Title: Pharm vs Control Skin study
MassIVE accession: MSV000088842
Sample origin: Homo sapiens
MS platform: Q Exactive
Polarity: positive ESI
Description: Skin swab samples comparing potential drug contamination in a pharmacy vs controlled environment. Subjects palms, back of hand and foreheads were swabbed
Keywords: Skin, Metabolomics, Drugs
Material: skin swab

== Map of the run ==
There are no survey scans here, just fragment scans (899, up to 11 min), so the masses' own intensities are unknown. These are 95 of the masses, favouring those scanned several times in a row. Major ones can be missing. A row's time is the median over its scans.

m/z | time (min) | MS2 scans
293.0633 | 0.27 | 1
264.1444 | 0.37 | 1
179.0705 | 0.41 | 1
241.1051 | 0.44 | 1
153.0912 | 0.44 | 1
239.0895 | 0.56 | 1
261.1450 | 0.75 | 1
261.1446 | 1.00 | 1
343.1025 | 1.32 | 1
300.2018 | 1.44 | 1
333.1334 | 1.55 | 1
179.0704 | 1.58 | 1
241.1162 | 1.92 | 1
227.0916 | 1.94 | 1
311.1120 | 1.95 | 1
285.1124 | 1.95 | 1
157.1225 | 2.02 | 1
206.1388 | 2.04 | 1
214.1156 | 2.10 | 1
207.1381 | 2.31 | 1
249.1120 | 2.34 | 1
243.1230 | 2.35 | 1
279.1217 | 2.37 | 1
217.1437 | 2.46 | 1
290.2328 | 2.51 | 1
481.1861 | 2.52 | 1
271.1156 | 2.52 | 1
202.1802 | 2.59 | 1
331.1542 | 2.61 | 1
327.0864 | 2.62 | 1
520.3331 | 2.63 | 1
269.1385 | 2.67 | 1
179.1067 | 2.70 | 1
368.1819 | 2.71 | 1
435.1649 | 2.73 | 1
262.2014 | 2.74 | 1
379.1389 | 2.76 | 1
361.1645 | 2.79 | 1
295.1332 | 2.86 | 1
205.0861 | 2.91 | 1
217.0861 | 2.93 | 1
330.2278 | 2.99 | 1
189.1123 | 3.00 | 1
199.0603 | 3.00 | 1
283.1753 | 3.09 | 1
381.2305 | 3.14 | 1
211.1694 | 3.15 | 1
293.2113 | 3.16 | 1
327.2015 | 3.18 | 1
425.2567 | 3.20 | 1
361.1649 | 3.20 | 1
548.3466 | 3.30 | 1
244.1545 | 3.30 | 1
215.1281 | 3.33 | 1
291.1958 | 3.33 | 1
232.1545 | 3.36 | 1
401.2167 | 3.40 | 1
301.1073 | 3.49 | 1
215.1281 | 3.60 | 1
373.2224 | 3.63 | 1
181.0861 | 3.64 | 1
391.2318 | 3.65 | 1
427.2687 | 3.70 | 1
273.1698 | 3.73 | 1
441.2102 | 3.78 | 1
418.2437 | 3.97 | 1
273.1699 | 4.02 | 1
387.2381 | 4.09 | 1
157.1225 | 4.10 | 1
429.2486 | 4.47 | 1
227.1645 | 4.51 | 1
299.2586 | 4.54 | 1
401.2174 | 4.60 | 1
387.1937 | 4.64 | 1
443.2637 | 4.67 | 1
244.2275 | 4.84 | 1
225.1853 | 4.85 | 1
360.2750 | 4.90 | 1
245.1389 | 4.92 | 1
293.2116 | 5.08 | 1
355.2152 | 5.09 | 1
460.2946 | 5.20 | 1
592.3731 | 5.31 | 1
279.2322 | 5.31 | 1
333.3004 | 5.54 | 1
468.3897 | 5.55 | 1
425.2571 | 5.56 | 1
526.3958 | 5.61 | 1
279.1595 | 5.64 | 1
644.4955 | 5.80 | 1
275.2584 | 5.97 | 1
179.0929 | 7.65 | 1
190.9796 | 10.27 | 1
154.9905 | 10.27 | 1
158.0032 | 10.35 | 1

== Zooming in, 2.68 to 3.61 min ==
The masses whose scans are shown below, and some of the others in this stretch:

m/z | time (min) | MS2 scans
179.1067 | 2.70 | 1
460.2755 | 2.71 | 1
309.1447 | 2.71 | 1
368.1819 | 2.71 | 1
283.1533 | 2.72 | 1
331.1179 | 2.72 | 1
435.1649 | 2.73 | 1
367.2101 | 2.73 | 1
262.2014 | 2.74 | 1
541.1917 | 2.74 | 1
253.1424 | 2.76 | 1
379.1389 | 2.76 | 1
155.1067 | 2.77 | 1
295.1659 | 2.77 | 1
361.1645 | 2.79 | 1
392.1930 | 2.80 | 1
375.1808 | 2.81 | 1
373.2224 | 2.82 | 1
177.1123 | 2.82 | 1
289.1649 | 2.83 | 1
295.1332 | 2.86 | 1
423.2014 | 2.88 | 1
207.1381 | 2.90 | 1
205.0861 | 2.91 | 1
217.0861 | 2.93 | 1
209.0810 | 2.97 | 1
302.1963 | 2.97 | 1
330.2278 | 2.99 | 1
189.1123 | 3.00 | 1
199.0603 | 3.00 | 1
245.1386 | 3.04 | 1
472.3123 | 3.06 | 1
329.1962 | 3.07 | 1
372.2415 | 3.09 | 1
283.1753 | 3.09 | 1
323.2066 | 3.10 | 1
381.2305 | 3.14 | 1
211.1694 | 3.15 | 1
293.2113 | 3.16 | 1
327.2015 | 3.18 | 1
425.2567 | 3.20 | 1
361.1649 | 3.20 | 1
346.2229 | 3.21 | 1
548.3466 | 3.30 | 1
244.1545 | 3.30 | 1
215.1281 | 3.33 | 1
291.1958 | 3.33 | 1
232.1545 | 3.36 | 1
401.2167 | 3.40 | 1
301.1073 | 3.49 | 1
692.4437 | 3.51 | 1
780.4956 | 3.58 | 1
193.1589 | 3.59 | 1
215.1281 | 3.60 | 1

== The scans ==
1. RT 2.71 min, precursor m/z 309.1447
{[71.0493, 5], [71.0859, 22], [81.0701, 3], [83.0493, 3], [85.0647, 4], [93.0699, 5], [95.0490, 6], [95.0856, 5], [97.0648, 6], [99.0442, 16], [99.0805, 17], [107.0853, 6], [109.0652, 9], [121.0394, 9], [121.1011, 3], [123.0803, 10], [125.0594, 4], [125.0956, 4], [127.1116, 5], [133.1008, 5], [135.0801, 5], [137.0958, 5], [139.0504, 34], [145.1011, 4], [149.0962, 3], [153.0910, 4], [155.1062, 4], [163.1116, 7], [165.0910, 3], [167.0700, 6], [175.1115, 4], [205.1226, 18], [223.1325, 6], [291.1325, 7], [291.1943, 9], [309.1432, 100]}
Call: Ion C15H21N2O5+, likely [M+H]+ of C15H20N2O5; structure open. This scan alone may not settle the call.
Fragment ions: 309.1432 C15H21N2O5+ (precursor) | 223.1325 C13H19O3+ loss of C2H2N2O2 | 205.1226 C13H17O2+ | 175.1115 C12H15O+ | 167.0700 C9H11O3+ | 165.0910 C10H13O2+ | 163.1116 C11H15O+ | 155.1062 C9H15O2+ | 153.0910 C9H13O2+ | 149.0962 C10H13O+ | 145.1011 C11H13+ | 139.0504 C6H7N2O2+ | 137.0958 C9H13O+ | 135.0801 C9H11O+ | 133.1008 C10H13+ | 127.1116 C8H15O+ | 125.0956 C8H13O+ | 125.0594 C7H9O2+ | 123.0803 C8H11O+ | 121.1011 C9H13+ | 121.0394 C6H5N2O+ | 109.0652 C7H9O+ | 107.0853 C8H11+ | 99.0805 C6H11O+ | 99.0442 C5H7O2+ | 97.0648 C6H9O+ | 95.0856 C7H11+ | 95.0490 C6H7O+ | 93.0699 C7H9+ | 85.0647 C5H9O+ | 83.0493 C5H7O+ | 81.0701 C6H9+ | 71.0859 C5H11+ | 71.0493 C4H7O+

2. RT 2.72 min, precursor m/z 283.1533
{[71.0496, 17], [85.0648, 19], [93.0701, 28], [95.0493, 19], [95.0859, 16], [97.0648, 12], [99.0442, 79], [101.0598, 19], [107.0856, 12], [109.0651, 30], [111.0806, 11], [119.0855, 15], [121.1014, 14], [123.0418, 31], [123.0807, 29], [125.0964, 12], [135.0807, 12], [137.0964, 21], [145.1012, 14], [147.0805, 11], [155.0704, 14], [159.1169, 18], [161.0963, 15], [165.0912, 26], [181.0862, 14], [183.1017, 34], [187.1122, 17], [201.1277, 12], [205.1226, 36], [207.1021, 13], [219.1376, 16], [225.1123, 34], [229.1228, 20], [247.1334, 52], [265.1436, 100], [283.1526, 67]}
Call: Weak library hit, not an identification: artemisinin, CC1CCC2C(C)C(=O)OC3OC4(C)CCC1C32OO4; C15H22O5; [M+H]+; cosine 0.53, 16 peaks. Losses from the precursor: H2O to 265.1436, 2 H2O to 247.1334, 3 H2O to 229.1228, C6H10O4 to 137.0964. By mass alone: 165.0912 C10H13O2+, 159.1169 C12H15+, 155.0704 C8H11O3+, 145.1012 C11H13+, 137.0964 C9H13O+, 135.0807 C9H11O+, 125.0964 C8H13O+, 123.0807 C8H11O+, 121.1014 C9H13+, 119.0855 C9H11+, 111.0806 C7H11O+, 109.0651 C7H9O+, 107.0856 C8H11+, 101.0598 C5H9O2+, 99.0442 C5H7O2+, 97.0648 C6H9O+, 95.0859 C7H11+, 95.0493 C6H7O+, 93.0701 C7H9+, 85.0648 C5H9O+, 71.0496 C4H7O+.

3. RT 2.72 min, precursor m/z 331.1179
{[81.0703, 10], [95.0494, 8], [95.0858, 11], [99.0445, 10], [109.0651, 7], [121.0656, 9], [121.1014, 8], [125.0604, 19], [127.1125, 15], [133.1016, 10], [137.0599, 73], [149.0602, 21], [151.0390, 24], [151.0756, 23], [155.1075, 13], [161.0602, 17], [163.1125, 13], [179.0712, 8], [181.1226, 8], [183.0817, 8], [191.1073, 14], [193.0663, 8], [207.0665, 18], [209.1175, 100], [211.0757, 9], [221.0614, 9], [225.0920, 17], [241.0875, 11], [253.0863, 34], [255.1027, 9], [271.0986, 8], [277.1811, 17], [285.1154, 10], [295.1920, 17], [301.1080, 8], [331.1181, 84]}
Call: Composition C18H19O6+; not identified further.
Fragment ions: 331.1181 C18H19O6+ (precursor) | 301.1080 C17H17O5+ loss of CH2O | 255.1027 C16H15O3+ loss of C2H4O3 | 253.0863 C16H13O3+ loss of C2H6O3 | 225.0920 C15H13O2+ | 211.0757 C14H11O2+ | 207.0665 C11H11O4+ | 191.1073 C12H15O2+ | 183.0817 C13H11O+ | 179.0712 C10H11O3+ | 163.1125 C11H15O+ | 161.0602 C10H9O2+ | 151.0756 C9H11O2+ | 151.0390 C8H7O3+ | 149.0602 C9H9O2+ | 137.0599 C8H9O2+ | 133.1016 C10H13+ | 125.0604 C7H9O2+ | 121.1014 C9H13+ | 121.0656 C8H9O+ | 109.0651 C7H9O+ | 99.0445 C5H7O2+ | 95.0858 C7H11+ | 95.0494 C6H7O+ | 81.0703 C6H9+
Possible structures for C18H18O6 [M+H]+ (probability): Ficusal, COc1cc(C2Oc3c(OC)cc(C=O)cc3C2CO)ccc1O (7%) | COc1cc(O)cc(C2Oc3c(OC)cc(C=O)cc3C2CO)c1 (3%) | something else (90%)

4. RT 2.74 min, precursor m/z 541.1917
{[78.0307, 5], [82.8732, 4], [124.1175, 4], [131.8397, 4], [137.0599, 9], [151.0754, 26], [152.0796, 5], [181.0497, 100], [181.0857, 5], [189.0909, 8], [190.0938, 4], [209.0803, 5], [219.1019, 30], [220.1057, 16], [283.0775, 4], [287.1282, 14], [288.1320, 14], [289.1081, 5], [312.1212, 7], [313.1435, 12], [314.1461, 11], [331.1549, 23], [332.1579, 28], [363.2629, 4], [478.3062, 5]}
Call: Ion C25H33O13+, likely [M+H]+ of C25H32O13; structure open.
Fragment ions: 331.1549 C19H23O5+ | 313.1435 C19H21O4+ | 289.1081 C16H17O5+ | 287.1282 C17H19O4+ | 219.1019 C13H15O3+ | 209.0803 C11H13O4+ | 189.0909 C12H13O2+ | 181.0857 C10H13O3+ | 181.0497 C9H9O4+ | 151.0754 C9H11O2+ | 137.0599 C8H9O2+

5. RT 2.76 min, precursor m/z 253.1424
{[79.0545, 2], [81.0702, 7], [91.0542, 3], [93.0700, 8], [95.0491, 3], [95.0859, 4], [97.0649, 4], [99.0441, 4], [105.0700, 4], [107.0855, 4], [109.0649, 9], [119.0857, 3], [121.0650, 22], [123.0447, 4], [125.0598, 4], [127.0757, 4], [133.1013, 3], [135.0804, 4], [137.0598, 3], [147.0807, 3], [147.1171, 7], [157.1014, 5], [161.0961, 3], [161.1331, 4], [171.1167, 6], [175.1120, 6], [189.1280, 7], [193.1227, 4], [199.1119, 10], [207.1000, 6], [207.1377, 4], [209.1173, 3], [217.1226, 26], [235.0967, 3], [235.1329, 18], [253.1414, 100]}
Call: Losses from the precursor: H2O to 235.1329, C2H6O to 207.1000, 3 H2O to 199.1119, C6H10O4 to 107.0855. By mass alone: 161.1331 C12H17+, 161.0961 C11H13O+, 147.1171 C11H15+, 135.0804 C9H11O+, 133.1013 C10H13+, 127.0757 C7H11O2+, 125.0598 C7H9O2+, 123.0447 C7H7O2+, 121.0650 C8H9O+, 119.0857 C9H11+, 109.0649 C7H9O+, 107.0855 C8H11+, 105.0700 C8H9+, 99.0441 C5H7O2+, 97.0649 C6H9O+, 95.0859 C7H11+, 95.0491 C6H7O+, 93.0700 C7H9+, 91.0542 C7H7+, 81.0702 C6H9+, 79.0545 C6H7+.

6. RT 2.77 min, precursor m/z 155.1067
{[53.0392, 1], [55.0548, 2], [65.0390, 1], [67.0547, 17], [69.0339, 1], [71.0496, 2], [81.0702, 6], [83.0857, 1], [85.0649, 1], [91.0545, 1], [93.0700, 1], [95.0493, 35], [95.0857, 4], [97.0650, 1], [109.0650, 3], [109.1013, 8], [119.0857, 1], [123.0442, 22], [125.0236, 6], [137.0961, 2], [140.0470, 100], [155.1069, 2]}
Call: Ion C9H15O2+, likely [M+H]+ of C9H14O2; structure open. Some main peaks are unassigned, so the spectrum may be mixed.

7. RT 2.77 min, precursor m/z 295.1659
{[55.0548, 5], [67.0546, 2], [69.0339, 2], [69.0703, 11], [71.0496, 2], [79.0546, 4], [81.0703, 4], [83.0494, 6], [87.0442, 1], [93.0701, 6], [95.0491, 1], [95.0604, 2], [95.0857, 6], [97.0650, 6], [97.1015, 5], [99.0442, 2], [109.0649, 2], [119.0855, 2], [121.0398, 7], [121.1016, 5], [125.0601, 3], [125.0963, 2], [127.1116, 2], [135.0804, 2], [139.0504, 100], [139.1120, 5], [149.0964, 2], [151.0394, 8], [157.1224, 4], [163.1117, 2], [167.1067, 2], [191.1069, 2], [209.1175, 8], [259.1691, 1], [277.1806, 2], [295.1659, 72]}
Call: Ion formula probably C15H23N2O4+. This scan alone may not settle the call.
Fragment ions: 295.1659 C15H23N2O4+ (precursor) | 209.1175 C12H17O3+ loss of C3H6N2O | 151.0394 C8H7O3+ | 139.1120 C9H15O+ | 139.0504 C6H7N2O2+ | 121.1016 C9H13+ | 121.0398 C6H5N2O+ | 97.1015 C7H13+ | 97.0650 C6H9O+ | 95.0857 C7H11+ | 93.0701 C7H9+ | 83.0494 C5H7O+ | 81.0703 C6H9+ | 69.0703 C5H9+ | 55.0548 C4H7+

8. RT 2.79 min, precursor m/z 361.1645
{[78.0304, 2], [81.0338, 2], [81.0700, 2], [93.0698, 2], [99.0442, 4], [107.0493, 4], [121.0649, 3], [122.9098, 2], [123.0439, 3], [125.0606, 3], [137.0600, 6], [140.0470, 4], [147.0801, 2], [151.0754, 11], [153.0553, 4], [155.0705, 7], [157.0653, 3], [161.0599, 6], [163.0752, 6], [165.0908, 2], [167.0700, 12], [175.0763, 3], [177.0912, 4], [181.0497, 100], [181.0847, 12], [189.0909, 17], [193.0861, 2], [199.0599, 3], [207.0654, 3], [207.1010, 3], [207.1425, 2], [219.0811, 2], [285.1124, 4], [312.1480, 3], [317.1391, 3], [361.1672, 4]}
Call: Ion C20H25O6+, likely [M+H]+ of C20H24O6; structure open.
Fragment ions: 361.1672 C20H25O6+ (precursor) | 285.1124 C17H17O4+ loss of C3H8O2 | 189.0909 C12H13O2+ | 181.0497 C9H9O4+ | 177.0912 C11H13O2+ | 167.0700 C9H11O3+ | 163.0752 C10H11O2+ | 161.0599 C10H9O2+ | 155.0705 C8H11O3+ | 153.0553 C8H9O3+ | 151.0754 C9H11O2+ | 137.0600 C8H9O2+

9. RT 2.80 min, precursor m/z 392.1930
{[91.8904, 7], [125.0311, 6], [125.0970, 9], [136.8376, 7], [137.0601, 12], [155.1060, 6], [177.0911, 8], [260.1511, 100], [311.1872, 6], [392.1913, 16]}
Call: Ion formula probably C18H26N5O5+.
Fragment ions: 392.1913 C18H26N5O5+ (precursor) | 260.1511 C13H18N5O+ | 177.0911 C11H13O2+ | 155.1060 C9H15O2+ | 137.0601 C8H9O2+ | 125.0970 C8H13O+

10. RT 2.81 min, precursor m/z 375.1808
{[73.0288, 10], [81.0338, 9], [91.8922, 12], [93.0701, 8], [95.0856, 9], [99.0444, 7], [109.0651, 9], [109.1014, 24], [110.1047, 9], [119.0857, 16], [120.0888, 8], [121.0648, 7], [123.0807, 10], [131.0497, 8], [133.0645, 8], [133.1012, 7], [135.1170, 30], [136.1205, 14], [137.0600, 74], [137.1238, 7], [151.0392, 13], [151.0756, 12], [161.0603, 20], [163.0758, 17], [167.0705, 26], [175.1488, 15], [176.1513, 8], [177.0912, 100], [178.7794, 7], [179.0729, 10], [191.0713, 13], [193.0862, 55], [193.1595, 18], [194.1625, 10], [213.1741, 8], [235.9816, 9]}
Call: Ion C21H27O6+, likely [M+H]+ of C21H26O6; structure open.
Fragment ions: 193.1595 C13H21O+ | 193.0862 C11H13O3+ | 191.0713 C11H11O3+ | 177.0912 C11H13O2+ | 175.1488 C13H19+ | 167.0705 C9H11O3+ | 163.0758 C10H11O2+ | 161.0603 C10H9O2+ | 151.0756 C9H11O2+ | 151.0392 C8H7O3+ | 137.0600 C8H9O2+ | 135.1170 C10H15+ | 133.1012 C10H13+ | 133.0645 C9H9O+ | 131.0497 C9H7O+ | 123.0807 C8H11O+ | 121.0648 C8H9O+ | 119.0857 C9H11+ | 109.1014 C8H13+ | 109.0651 C7H9O+ | 99.0444 C5H7O2+ | 95.0856 C7H11+ | 93.0701 C7H9+ | 81.0338 C5H5O+ | 73.0288 C3H5O2+
Possible structures for C21H26O6 [M+H]+ (probability): Hexahydrocurcumin, COc1cc(CCC(=O)CC(O)CCc2ccc(O)c(OC)c2)ccc1O (14%) | C=CCc1cc(OC)c(OC(C)C(O)c2ccc(O)c(OC)c2)c(OC)c1 (8%) | something else (78%)

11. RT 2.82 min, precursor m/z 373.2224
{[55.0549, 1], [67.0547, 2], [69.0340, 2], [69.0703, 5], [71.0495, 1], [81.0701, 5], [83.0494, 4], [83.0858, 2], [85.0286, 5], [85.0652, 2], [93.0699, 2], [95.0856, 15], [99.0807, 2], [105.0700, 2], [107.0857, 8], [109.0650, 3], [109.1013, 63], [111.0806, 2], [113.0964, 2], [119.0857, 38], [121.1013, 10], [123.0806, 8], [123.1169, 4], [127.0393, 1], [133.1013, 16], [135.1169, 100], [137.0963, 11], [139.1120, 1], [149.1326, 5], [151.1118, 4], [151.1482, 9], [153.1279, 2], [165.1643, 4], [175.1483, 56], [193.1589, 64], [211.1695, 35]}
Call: Ion C19H33O7+, likely [M+H]+ of C19H32O7; structure open. Class: Fatty Acyls.
Fragment ions: 211.1695 C13H23O2+ | 193.1589 C13H21O+ | 175.1483 C13H19+ | 151.1482 C11H19+ | 151.1118 C10H15O+ | 149.1326 C11H17+ | 137.0963 C9H13O+ | 135.1169 C10H15+ | 133.1013 C10H13+ | 123.0806 C8H11O+ | 121.1013 C9H13+ | 119.0857 C9H11+ | 109.1013 C8H13+ | 107.0857 C8H11+ | 95.0856 C7H11+ | 85.0286 C4H5O2+ | 83.0494 C5H7O+ | 81.0701 C6H9+ | 69.0703 C5H9+
Possible structures for C19H32O7 [M+H]+ (probability): CC1=CC(=O)CC(C)(C)C1CCC(C)OC1OC(CO)C(O)C(O)C1O (12%) | something else (88%)

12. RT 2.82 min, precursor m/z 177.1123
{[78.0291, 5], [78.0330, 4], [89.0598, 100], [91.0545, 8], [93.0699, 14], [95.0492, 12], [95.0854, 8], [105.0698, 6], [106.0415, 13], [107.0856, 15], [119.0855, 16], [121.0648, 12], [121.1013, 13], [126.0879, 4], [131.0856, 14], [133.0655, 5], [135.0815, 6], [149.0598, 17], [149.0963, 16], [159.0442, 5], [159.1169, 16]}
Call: Composition C8H17O4+; not identified further.

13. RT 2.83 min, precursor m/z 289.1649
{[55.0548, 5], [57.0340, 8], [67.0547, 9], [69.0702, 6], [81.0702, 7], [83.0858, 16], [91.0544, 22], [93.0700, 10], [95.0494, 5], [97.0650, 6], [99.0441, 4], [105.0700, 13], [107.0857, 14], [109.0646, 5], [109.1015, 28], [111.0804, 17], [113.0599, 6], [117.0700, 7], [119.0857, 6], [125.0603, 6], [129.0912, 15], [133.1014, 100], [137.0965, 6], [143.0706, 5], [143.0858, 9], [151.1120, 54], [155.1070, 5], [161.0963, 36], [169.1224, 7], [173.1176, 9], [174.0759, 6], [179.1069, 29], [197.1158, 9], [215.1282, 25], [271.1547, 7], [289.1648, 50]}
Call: A weak lead: MG 11:2;O2, C14H24O6, [M+H]+.
Fragment ions: 289.1648 C14H25O6+ (precursor) | 271.1547 C14H23O5+ loss of H2O | 215.1282 C11H19O4+ loss of C3H6O2 | 179.1069 C11H15O2+ | 173.1176 C9H17O3+ | 169.1224 C10H17O2+ | 161.0963 C11H13O+ | 155.1070 C9H15O2+ | 151.1120 C10H15O+ | 143.0858 C11H11+ | 143.0706 C7H11O3+ | 137.0965 C9H13O+ | 133.1014 C10H13+ | 129.0912 C7H13O2+ | 125.0603 C7H9O2+ | 119.0857 C9H11+ | 117.0700 C9H9+ | 113.0599 C6H9O2+ | 111.0804 C7H11O+ | 109.1015 C8H13+ | 109.0646 C7H9O+ | 107.0857 C8H11+ | 105.0700 C8H9+ | 99.0441 C5H7O2+ | 97.0650 C6H9O+ | 95.0494 C6H7O+ | 93.0700 C7H9+ | 91.0544 C7H7+ | 83.0858 C6H11+ | 81.0702 C6H9+ | 69.0702 C5H9+ | 67.0547 C5H7+ | 57.0340 C3H5O+ | 55.0548 C4H7+

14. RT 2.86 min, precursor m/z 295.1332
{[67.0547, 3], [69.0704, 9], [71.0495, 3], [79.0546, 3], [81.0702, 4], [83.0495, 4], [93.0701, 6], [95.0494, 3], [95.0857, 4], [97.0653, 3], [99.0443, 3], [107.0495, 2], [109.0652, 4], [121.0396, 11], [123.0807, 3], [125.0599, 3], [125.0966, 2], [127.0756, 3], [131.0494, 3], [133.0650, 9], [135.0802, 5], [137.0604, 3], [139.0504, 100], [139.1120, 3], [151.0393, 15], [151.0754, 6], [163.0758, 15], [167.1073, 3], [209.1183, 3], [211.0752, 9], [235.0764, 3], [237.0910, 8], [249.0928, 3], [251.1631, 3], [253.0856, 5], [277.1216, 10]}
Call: Ion formula probably C19H19O3+.

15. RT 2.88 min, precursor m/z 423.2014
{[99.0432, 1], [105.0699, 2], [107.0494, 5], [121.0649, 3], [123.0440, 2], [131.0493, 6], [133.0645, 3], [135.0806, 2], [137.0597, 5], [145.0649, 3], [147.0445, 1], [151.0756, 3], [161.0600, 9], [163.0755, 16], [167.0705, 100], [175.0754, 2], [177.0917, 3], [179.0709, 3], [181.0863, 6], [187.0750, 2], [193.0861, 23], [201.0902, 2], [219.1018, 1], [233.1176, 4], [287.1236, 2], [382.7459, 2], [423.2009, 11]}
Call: [M+H]+ of C22H30O8; best candidate, uncertain: 5,5'-Dimethoxysecoisolariciresinol, COc1cc(CC(CO)C(CO)Cc2cc(OC)c(O)c(OC)c2)cc(OC)c1O. Class: Dibenzylbutane lignans.
Fragment ions: 423.2009 C22H31O8+ (precursor) | 233.1176 C14H17O3+ | 193.0861 C11H13O3+ | 181.0863 C10H13O3+ | 167.0705 C9H11O3+ | 163.0755 C10H11O2+ | 161.0600 C10H9O2+ | 137.0597 C8H9O2+ | 131.0493 C9H7O+ | 107.0494 C7H7O+
Possible structures for C22H30O8 [M+H]+ (probability): 5,5'-Dimethoxysecoisolariciresinol, COc1cc(CC(CO)C(CO)Cc2cc(OC)c(O)c(OC)c2)cc(OC)c1O (56%) | COc1cc(CC(O)C(O)CC(O)CCc2cc(OC)c(O)c(OC)c2)ccc1O (4%) | something else (40%)

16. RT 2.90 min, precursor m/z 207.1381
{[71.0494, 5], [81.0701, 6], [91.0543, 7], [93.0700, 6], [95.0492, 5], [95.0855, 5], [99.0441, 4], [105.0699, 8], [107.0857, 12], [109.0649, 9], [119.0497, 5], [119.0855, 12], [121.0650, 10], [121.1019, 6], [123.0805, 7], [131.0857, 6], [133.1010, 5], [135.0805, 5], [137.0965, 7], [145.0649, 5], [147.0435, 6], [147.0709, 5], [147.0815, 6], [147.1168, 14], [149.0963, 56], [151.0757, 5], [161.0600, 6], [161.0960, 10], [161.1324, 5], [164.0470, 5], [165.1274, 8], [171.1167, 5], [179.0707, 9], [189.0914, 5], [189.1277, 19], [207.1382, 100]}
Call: Ion C13H19O2+, likely [M+H]+ of C13H18O2; structure open.
Fragment ions: 207.1382 C13H19O2+ (precursor) | 189.1277 C13H17O+ loss of H2O | 171.1167 C13H15+ loss of 2 H2O | 165.1274 C11H17O+ loss of C2H2O | 161.1324 C12H17+ loss of CH2O2 | 161.0960 C11H13O+ loss of C2H6O | 151.0757 C9H11O2+ loss of C4H8 | 149.0963 C10H13O+ loss of C3H6O | 147.1168 C11H15+ loss of C2H4O2 | 147.0815 C10H11O+ loss of C3H8O | 145.0649 C10H9O+ | 137.0965 C9H13O+ loss of C4H6O | 135.0805 C9H11O+ loss of C4H8O | 133.1010 C10H13+ loss of C3H6O2 | 131.0857 C10H11+ loss of C3H8O2 | 123.0805 C8H11O+ loss of C5H8O | 121.1019 C9H13+ loss of C4H6O2 | 121.0650 C8H9O+ loss of C5H10O | 119.0855 C9H11+ loss of C4H8O2 | 119.0497 C8H7O+ loss of C5H12O | 109.0649 C7H9O+ loss of C6H10O | 107.0857 C8H11+ | 105.0699 C8H9+ | 99.0441 C5H7O2+ | 95.0855 C7H11+ | 95.0492 C6H7O+ | 93.0700 C7H9+ | 91.0543 C7H7+ | 81.0701 C6H9+ | 71.0494 C4H7O+
Possible structures for C13H18O2 [M+H]+ (probability): 4-Oxo-b-ionone, CC(=O)C=CC1=C(C)C(=O)CCC1(C)C (7%) | CC1=CCC2(O1)C(C)=CC(=O)CC2(C)C (6%) | 3,5,5-trimethyl-4-[(E)-3-oxobut-1-enyl]cyclohex-3-en-1-one, CC(=O)C=CC1=C(C)CC(=O)CC1(C)C (5%) | something else (82%)

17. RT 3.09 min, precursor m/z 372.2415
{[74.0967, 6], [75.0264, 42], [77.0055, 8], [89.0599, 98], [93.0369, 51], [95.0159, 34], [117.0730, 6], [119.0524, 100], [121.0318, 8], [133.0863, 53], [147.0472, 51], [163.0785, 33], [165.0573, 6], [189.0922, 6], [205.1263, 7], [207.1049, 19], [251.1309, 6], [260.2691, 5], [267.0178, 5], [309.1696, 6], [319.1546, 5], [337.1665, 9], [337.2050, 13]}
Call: Losses from the precursor: H2O + NH3 to 337.2050. By mass alone: 133.0863 C6H13O3+, 89.0599 C4H9O2+, 74.0967 C4H12N+. Possible markers: 133.0863 (polyethylene glycol unit), 89.0599 (polyethylene glycol unit).

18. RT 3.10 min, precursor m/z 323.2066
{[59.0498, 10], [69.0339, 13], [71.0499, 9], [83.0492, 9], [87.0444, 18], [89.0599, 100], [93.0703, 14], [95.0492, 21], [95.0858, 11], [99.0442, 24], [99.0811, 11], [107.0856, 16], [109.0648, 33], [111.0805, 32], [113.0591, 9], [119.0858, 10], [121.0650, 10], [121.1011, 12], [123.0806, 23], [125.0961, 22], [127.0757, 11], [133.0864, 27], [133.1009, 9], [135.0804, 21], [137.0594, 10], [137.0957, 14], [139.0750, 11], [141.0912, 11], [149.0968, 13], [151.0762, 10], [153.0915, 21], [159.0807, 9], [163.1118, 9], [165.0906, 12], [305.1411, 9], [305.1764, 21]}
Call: Ion formula probably C15H31O7+. Another ion of the same compound would help confirm this.
Fragment ions: 165.0906 C10H13O2+ | 163.1118 C11H15O+ | 159.0807 C11H11O+ | 153.0915 C9H13O2+ | 151.0762 C9H11O2+ | 149.0968 C10H13O+ | 141.0912 C8H13O2+ | 139.0750 C8H11O2+ | 137.0957 C9H13O+ | 137.0594 C8H9O2+ | 135.0804 C9H11O+ | 133.1009 C10H13+ | 133.0864 C6H13O3+ | 127.0757 C7H11O2+ | 125.0961 C8H13O+ | 123.0806 C8H11O+ | 121.1011 C9H13+ | 121.0650 C8H9O+ | 119.0858 C9H11+ | 113.0591 C6H9O2+ | 111.0805 C7H11O+ | 109.0648 C7H9O+ | 107.0856 C8H11+ | 99.0811 C6H11O+ | 99.0442 C5H7O2+ | 95.0858 C7H11+ | 95.0492 C6H7O+ | 93.0703 C7H9+ | 89.0599 C4H9O2+ | 87.0444 C4H7O2+ | 83.0492 C5H7O+ | 71.0499 C4H7O+ | 69.0339 C4H5O+ | 59.0498 C3H7O+

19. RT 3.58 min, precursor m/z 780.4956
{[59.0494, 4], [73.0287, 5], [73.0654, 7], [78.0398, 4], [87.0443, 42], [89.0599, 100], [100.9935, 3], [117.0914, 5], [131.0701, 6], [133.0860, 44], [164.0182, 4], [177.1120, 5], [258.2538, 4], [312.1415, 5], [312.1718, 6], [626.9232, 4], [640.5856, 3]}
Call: Ion C35H74NO17+, likely [M+NH4]+ of C35H70O17; structure open.
Fragment ions: 177.1120 C8H17O4+ | 133.0860 C6H13O3+ | 131.0701 C6H11O3+ | 117.0914 C6H13O2+ | 89.0599 C4H9O2+ | 87.0443 C4H7O2+ | 73.0654 C4H9O+ | 73.0287 C3H5O2+ | 59.0494 C3H7O+
Possible structures for C35H70O17 [M+NH4]+ (probability): C=CCOCCOCCOCCOCCOCCOCCOCCOCCOCCOCCOCCOCCOCCOCCOCCOCCO (30%) | something else (70%)

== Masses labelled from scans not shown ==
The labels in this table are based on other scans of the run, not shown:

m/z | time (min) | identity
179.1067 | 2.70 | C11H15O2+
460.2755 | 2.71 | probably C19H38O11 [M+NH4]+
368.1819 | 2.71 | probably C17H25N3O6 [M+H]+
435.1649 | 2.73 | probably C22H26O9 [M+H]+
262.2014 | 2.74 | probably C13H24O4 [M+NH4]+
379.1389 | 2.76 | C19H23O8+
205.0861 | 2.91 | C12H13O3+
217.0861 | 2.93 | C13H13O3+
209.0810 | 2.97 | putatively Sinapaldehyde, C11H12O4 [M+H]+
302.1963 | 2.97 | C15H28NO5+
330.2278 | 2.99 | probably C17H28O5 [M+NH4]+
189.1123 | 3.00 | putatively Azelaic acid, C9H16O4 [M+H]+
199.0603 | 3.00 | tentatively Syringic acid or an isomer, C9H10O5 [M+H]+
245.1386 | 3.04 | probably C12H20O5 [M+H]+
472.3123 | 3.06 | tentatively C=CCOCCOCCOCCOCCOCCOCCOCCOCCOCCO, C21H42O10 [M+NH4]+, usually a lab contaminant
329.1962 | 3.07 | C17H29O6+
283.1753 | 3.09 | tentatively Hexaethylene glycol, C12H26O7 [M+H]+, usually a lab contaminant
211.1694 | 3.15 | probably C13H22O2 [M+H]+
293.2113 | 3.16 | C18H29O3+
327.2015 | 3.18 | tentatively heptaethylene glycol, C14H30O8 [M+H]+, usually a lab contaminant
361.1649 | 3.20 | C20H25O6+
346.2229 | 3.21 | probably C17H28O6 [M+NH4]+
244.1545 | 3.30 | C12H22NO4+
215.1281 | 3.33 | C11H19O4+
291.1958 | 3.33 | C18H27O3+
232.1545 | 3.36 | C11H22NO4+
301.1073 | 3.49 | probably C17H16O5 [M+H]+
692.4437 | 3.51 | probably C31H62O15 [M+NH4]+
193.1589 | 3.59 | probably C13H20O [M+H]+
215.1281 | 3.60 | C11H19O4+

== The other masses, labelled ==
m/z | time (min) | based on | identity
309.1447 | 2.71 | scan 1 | probably C15H20N2O5 [M+H]+
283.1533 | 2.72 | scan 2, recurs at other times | unknown (perhaps background, or a peak's tail)
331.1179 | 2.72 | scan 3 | C18H19O6+
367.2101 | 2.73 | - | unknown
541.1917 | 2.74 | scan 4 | probably C25H32O13 [M+H]+
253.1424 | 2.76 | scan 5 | unknown
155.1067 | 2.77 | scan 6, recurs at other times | probably C9H14O2 [M+H]+ (the spectrum may be mixed) (perhaps background, or a peak's tail)
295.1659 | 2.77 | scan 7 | tentatively C15H23N2O4+
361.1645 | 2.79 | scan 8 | probably C20H24O6 [M+H]+
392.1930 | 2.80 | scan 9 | tentatively C18H26N5O5+
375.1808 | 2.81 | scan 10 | probably C21H26O6 [M+H]+
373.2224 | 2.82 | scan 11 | probably C19H32O7 [M+H]+
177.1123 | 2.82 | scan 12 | probably C8H17O4+
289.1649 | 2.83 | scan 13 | tentatively MG 11:2;O2, C14H24O6 [M+H]+
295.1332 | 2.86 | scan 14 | tentatively C19H19O3+
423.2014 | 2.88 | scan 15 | tentatively 5,5'-Dimethoxysecoisolariciresinol, C22H30O8 [M+H]+
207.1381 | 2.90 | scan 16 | probably C13H18O2 [M+H]+
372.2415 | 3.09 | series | likely a PEG-type polymer or detergent, in a series with steps of C2H4O
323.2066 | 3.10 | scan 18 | tentatively C15H31O7+
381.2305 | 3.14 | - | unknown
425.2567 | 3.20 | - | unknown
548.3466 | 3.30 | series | likely a PEG-type polymer or detergent, in a series with steps of C2H4O
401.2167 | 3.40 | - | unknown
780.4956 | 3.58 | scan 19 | probably C35H70O17 [M+NH4]+